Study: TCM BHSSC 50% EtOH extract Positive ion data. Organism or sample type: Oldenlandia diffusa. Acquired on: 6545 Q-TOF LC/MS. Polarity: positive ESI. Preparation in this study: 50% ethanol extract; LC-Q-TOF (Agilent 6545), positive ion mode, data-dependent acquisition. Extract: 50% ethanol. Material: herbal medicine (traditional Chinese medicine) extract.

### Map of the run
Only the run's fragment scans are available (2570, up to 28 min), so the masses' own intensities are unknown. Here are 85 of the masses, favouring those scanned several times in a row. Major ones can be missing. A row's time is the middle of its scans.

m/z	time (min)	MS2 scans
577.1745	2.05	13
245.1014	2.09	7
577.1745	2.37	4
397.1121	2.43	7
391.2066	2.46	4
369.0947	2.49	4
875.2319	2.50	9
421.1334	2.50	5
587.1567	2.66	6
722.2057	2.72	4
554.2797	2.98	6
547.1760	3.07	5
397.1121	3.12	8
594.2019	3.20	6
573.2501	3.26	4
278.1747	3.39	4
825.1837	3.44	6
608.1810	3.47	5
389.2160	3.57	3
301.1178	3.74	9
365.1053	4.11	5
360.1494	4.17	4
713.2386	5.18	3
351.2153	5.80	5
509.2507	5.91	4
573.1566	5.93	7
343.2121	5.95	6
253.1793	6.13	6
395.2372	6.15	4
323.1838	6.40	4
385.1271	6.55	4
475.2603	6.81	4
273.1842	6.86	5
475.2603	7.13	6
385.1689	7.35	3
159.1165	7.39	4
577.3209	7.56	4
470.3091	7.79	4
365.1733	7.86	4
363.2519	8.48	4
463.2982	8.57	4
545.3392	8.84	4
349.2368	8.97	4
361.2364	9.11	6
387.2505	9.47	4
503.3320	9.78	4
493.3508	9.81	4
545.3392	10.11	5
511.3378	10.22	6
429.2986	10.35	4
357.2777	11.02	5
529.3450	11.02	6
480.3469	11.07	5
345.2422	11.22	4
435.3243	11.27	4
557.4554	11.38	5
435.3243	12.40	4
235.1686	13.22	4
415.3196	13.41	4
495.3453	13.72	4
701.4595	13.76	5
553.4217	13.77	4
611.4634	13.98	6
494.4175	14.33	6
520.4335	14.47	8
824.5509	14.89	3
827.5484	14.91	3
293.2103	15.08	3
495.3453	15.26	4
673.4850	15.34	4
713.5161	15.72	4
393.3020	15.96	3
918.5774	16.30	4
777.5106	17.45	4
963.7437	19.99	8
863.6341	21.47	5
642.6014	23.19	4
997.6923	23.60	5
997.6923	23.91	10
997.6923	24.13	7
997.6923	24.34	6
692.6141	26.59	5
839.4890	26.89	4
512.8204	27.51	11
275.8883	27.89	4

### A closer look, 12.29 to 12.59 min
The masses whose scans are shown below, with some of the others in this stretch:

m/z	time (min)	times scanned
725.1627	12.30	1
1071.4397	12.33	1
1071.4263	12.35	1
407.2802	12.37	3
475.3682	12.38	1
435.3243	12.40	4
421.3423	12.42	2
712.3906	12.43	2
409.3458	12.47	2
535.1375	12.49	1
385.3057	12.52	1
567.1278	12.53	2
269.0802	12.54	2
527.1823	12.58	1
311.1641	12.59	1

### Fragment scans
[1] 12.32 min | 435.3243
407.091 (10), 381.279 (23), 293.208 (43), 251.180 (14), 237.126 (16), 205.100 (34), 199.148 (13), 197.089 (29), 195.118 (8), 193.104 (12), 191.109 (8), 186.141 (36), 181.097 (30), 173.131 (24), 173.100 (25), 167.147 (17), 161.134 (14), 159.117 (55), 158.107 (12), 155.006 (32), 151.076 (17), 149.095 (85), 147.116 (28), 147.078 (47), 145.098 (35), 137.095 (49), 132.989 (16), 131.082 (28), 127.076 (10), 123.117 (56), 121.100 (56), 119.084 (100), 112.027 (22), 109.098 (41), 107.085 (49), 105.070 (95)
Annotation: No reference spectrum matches. No formula scored well. By mass alone: 123.117 C9H15+, 105.070 C8H9+.

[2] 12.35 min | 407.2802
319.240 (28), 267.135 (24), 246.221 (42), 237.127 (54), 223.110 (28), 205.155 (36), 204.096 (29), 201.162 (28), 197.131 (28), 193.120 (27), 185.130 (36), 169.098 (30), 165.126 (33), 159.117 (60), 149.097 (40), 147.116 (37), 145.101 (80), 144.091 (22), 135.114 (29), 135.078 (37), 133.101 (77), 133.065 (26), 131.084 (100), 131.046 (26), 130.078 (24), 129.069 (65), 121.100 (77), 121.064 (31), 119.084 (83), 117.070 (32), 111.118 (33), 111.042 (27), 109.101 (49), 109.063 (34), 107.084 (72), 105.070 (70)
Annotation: Best ion formula, uncertain: C24H39O5+.
Annotated peaks:
  105.070 = C8H9+
  107.084 = C8H11+
  109.063 = C7H9O+
  109.101 = C8H13+
  117.070 = C9H9+
  119.084 = C9H11+
  121.064 = C8H9O+
  121.100 = C9H13+
  129.069 = C10H9+
  131.084 = C10H11+
  133.065 = C9H9O+
  133.101 = C10H13+
  145.101 = C11H13+
  147.116 = C11H15+
  159.117 = C12H15+
  165.126 = C11H17O+
  185.130 = C14H17+
  193.120 = C12H17O2+
  197.131 = C15H17+
  201.162 = C15H21+
  223.110 = C16H15O+

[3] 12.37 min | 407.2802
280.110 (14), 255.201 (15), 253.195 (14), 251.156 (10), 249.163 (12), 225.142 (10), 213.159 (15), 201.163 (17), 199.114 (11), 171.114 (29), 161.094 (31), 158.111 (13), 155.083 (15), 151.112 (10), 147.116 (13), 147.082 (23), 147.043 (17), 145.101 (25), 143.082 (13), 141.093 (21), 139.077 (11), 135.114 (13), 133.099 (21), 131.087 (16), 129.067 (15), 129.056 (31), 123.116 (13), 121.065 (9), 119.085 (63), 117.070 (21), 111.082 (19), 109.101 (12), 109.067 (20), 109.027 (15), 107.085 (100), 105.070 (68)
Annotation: Composition C24H39O5+; not identified further.
Annotated peaks:
  105.070 = C8H9+
  107.085 = C8H11+
  109.027 = C6H5O2+
  109.101 = C8H13+
  117.070 = C9H9+
  119.085 = C9H11+
  121.065 = C8H9O+
  123.116 = C9H15+
  145.101 = C11H13+
  147.043 = C9H7O2+
  147.116 = C11H15+
  151.112 = C10H15O+
  161.094 = C11H13O+
  201.163 = C15H21+

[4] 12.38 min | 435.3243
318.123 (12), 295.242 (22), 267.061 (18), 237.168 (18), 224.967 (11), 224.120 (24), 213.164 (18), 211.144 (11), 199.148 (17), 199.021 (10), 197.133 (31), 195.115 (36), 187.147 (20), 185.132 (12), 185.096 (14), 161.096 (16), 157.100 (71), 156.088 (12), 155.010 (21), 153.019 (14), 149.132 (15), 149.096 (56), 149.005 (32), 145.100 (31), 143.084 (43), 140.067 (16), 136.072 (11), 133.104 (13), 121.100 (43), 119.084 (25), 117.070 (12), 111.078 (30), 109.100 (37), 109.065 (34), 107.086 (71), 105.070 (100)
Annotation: Best ion formula, uncertain: C30H43O2+. This ion alone may not settle the call.
Annotated peaks:
  105.070 = C8H9+
  107.086 = C8H11+
  109.065 = C7H9O+
  109.100 = C8H13+
  117.070 = C9H9+
  119.084 = C9H11+
  121.100 = C9H13+
  143.084 = C11H11+
  145.100 = C11H13+
  149.096 = C10H13O+
  149.132 = C11H17+
  157.100 = C12H13+
  161.096 = C11H13O+
  185.096 = C13H13O+
  185.132 = C14H17+
  187.147 = C14H19+
  195.115 = C15H15+
  197.133 = C15H17+
  199.148 = C15H19+
  213.164 = C16H21+
  295.242 = C22H31+

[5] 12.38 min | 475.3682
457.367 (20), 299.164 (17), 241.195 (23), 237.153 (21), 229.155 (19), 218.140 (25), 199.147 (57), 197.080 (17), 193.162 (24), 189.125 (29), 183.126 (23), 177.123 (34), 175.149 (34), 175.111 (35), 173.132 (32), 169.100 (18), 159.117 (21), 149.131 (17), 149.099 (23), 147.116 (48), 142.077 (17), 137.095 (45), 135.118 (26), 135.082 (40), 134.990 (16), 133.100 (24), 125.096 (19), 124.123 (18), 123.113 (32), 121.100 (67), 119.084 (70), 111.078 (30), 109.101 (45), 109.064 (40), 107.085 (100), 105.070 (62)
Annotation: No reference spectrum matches. No formula scored well. By mass alone: 173.132 C13H17+, 159.117 C12H15+, 109.101 C8H13+, 107.085 C8H11+, 105.070 C8H9+.

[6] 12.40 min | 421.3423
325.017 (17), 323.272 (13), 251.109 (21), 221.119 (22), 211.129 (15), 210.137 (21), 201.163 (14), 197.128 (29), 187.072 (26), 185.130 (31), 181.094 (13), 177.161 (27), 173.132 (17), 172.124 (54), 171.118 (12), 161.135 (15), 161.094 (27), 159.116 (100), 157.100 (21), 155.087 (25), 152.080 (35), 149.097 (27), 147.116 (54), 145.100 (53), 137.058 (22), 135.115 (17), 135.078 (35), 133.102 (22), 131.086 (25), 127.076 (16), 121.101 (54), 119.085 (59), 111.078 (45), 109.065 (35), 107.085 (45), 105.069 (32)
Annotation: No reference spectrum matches. No formula scored well. By mass alone: 173.132 C13H17+, 159.116 C12H15+, 131.086 C10H11+, 127.076 C7H11O2+, 121.101 C9H13+, 119.085 C9H11+, 105.069 C8H9+.

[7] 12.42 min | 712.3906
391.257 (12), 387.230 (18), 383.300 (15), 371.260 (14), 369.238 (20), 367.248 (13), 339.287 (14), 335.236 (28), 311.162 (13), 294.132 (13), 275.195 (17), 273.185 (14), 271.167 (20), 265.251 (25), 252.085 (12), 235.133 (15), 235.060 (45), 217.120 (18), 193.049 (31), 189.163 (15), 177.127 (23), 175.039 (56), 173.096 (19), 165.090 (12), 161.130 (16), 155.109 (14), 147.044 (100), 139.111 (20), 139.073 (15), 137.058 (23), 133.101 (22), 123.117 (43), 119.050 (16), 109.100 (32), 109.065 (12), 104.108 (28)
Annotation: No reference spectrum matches. Candidate ion formulas, none certain: C36H58NO13+ 0.22. By mass alone: 133.101 C10H13+, 123.117 C9H15+, 104.108 C5H14NO+. Often a marker: 104.108 (choline); isomers are possible.

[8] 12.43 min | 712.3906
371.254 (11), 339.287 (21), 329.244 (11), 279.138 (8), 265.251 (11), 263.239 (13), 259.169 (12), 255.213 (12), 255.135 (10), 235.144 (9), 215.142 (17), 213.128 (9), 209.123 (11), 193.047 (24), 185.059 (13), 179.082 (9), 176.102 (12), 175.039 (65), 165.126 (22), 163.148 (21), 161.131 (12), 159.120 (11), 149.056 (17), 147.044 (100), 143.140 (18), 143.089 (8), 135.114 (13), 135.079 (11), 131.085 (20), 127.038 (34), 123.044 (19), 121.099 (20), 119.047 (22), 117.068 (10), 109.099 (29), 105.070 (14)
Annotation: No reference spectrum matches. No formula scored well. By mass alone: 163.148 C12H19+, 131.085 C10H11+, 105.070 C8H9+.

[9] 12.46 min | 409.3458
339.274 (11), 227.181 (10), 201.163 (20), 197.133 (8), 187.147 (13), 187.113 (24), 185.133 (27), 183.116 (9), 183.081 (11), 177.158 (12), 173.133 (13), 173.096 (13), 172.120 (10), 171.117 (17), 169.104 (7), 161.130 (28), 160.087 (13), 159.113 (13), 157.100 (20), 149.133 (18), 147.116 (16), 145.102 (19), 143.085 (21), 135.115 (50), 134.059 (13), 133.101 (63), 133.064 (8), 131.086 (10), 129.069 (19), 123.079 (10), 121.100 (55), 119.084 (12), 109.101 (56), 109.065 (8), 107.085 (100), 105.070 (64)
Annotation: Best ion formula, uncertain: C29H45O+.
Annotated peaks:
  105.070 = C8H9+
  107.085 = C8H11+
  109.065 = C7H9O+
  109.101 = C8H13+
  119.084 = C9H11+
  121.100 = C9H13+
  123.079 = C8H11O+
  129.069 = C10H9+
  131.086 = C10H11+
  133.064 = C9H9O+
  133.101 = C10H13+
  135.115 = C10H15+
  143.085 = C11H11+
  145.102 = C11H13+
  147.116 = C11H15+
  149.133 = C11H17+
  157.100 = C12H13+
  171.117 = C13H15+
  173.096 = C12H13O+
  173.133 = C13H17+
  183.116 = C14H15+
  185.133 = C14H17+
  187.147 = C14H19+
  197.133 = C15H17+
  201.163 = C15H21+

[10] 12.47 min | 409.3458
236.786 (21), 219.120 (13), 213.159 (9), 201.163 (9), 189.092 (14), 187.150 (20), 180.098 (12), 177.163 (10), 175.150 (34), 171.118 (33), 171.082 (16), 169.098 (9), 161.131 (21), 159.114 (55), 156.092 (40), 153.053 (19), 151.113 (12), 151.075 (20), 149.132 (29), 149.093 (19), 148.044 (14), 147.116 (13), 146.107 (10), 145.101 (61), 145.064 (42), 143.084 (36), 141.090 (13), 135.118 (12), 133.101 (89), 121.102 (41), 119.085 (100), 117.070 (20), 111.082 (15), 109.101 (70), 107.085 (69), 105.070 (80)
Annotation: Best ion formula, uncertain: C29H45O+. This ion alone may not settle the call.
Annotated peaks:
  105.070 = C8H9+
  107.085 = C8H11+
  109.101 = C8H13+
  117.070 = C9H9+
  119.085 = C9H11+
  121.102 = C9H13+
  133.101 = C10H13+
  143.084 = C11H11+
  145.064 = C10H9O+
  145.101 = C11H13+
  147.116 = C11H15+
  149.132 = C11H17+
  161.131 = C12H17+
  177.163 = C13H21+
  201.163 = C15H21+

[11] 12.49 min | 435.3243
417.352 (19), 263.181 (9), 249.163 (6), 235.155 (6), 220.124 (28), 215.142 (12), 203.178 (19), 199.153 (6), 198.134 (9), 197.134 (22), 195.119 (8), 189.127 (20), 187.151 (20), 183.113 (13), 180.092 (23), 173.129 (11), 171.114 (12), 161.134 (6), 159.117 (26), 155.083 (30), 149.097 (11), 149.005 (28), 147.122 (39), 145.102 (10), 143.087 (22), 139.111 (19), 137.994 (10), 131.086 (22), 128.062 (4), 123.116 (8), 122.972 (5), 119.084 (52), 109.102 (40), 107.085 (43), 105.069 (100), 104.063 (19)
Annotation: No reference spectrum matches. No formula scored well. By mass alone: 159.117 C12H15+, 145.102 C11H13+, 131.086 C10H11+, 123.116 C9H15+, 109.102 C8H13+, 107.085 C8H11+, 105.069 C8H9+.

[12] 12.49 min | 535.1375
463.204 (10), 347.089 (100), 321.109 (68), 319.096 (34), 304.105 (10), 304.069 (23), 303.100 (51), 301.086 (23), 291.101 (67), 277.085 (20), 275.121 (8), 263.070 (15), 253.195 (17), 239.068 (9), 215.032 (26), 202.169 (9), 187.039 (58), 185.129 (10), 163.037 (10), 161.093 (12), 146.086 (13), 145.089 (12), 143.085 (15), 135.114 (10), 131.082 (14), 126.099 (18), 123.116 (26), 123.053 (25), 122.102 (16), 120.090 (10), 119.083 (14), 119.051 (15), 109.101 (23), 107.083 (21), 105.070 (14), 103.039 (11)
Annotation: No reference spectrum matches. Candidate ion formulas, none certain: C24H27N2O10S+ 0.11. By mass alone: 123.116 C9H15+, 109.101 C8H13+, 105.070 C8H9+, 103.039 C4H7O3+.

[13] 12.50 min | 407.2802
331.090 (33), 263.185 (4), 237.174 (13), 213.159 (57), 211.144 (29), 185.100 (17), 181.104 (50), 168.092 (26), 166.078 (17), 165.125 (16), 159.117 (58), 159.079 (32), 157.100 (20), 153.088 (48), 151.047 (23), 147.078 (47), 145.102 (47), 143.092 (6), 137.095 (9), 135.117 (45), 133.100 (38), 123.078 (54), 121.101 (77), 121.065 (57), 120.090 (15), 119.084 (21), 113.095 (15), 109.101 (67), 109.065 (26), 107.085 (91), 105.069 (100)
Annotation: Best ion formula, uncertain: C24H39O5+.
Annotated peaks:
  105.069 = C8H9+
  107.085 = C8H11+
  109.065 = C7H9O+
  109.101 = C8H13+
  113.095 = C7H13O+
  119.084 = C9H11+
  121.065 = C8H9O+
  121.101 = C9H13+
  133.100 = C10H13+
  135.117 = C10H15+
  137.095 = C9H13O+
  145.102 = C11H13+
  157.100 = C12H13+
  159.079 = C11H11O+
  159.117 = C12H15+
  165.125 = C11H17O+

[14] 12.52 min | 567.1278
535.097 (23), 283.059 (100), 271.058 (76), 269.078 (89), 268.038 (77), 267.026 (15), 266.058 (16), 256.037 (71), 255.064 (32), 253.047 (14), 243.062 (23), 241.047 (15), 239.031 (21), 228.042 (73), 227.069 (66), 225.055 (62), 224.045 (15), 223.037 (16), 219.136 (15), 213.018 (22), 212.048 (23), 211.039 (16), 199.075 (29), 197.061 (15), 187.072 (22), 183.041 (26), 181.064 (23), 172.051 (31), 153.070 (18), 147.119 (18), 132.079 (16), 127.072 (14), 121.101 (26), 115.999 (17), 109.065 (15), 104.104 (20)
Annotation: Best ion formula, uncertain: C32H23O10+.
Annotated peaks:
  109.065 = C7H9O+
  153.070 = C12H9+
  181.064 = C13H9O+
  199.075 = C13H11O2+
  211.039 = C13H7O3+
  225.055 = C14H9O3+
  227.069 = C14H11O3+
  241.047 = C14H9O4+
  253.047 = C15H9O4+
  255.064 = C15H11O4+
  269.078 = C16H13O4+
  271.058 = C15H11O5+
  283.059 = C16H11O5+
  535.097 = C31H19O9+ (loss of CH4O)

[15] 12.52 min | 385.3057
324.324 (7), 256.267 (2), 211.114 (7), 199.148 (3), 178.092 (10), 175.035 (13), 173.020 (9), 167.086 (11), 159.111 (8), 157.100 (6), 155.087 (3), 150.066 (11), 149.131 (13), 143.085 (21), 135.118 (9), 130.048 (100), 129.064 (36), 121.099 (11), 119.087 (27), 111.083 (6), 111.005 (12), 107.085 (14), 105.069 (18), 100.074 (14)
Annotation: Best ion formula, uncertain: C21H41N2O4+.

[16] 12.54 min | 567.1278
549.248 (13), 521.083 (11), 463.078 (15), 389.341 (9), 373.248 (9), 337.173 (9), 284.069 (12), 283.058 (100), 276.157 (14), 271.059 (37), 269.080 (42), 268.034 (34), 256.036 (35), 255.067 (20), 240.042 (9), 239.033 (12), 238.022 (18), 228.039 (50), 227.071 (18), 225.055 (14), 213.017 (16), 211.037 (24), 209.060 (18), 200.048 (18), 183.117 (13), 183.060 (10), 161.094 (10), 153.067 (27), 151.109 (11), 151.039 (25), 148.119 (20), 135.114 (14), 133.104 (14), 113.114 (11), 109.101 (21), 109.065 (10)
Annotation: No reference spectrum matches. No formula scored well. Neutral losses: C2H6O to 521.083. By mass alone: 109.101 C8H13+.

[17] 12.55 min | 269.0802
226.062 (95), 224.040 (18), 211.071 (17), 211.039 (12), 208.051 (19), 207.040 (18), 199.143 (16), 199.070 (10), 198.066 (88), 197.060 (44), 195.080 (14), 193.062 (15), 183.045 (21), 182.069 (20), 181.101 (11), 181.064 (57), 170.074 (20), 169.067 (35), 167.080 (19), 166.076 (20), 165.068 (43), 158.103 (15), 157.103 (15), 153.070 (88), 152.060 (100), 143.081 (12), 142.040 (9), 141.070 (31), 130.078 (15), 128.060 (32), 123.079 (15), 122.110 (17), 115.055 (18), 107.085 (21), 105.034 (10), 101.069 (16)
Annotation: Likely formula C16H12O4 ([M+H]+, ion C16H13O4+).
Annotated peaks:
  105.034 = C7H5O+
  115.055 = C9H7+
  141.070 = C11H9+
  153.070 = C12H9+
  165.068 = C13H9+
  181.064 = C13H9O+ (loss of C3H4O3)
  181.101 = C14H13+ (loss of C2O4)
  193.062 = C14H9O+ (loss of C2H4O3)
  195.080 = C14H11O+ (loss of C2H2O3)
  197.060 = C13H9O2+ (loss of C3H4O2)
  211.039 = C13H7O3+ (loss of C3H6O)
Ranked candidates for C16H12O4 [M+H]+:
  4% Rubiadin 1-methyl ether, COc1c(C)c(O)cc2c1C(=O)c1ccccc1C2=O
  4% 7-hydroxy-4-methoxy-6-methylphenanthrene-1,2-dione, COC1=CC(=O)C(=O)c2ccc3cc(O)c(C)cc3c21
  4% 6-hydroxy-8-methoxy-5-methylanthracene-1,2-dione, COc1cc(O)c(C)c2cc3c(cc12)C(=O)C(=O)C=C3
  3% 2-hydroxy-3-methoxy-1-methylanthracene-9,10-dione, COc1cc2c(c(C)c1O)C(=O)c1ccccc1C2=O
  85% other

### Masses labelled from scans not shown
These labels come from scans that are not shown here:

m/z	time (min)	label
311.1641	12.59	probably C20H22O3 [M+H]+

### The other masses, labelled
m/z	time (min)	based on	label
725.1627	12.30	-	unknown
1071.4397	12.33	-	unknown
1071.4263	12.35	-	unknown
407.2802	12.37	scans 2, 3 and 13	tentatively C24H39O5+
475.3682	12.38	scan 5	unknown
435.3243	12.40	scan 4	tentatively C30H43O2+
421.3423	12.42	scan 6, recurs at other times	unknown (perhaps background, or a peak's tail)
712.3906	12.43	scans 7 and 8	unknown
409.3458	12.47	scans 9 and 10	tentatively C29H45O+
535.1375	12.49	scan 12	unknown
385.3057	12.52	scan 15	tentatively C21H41N2O4+
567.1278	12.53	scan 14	tentatively C32H23O10+
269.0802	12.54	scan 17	probably C16H12O4 [M+H]+
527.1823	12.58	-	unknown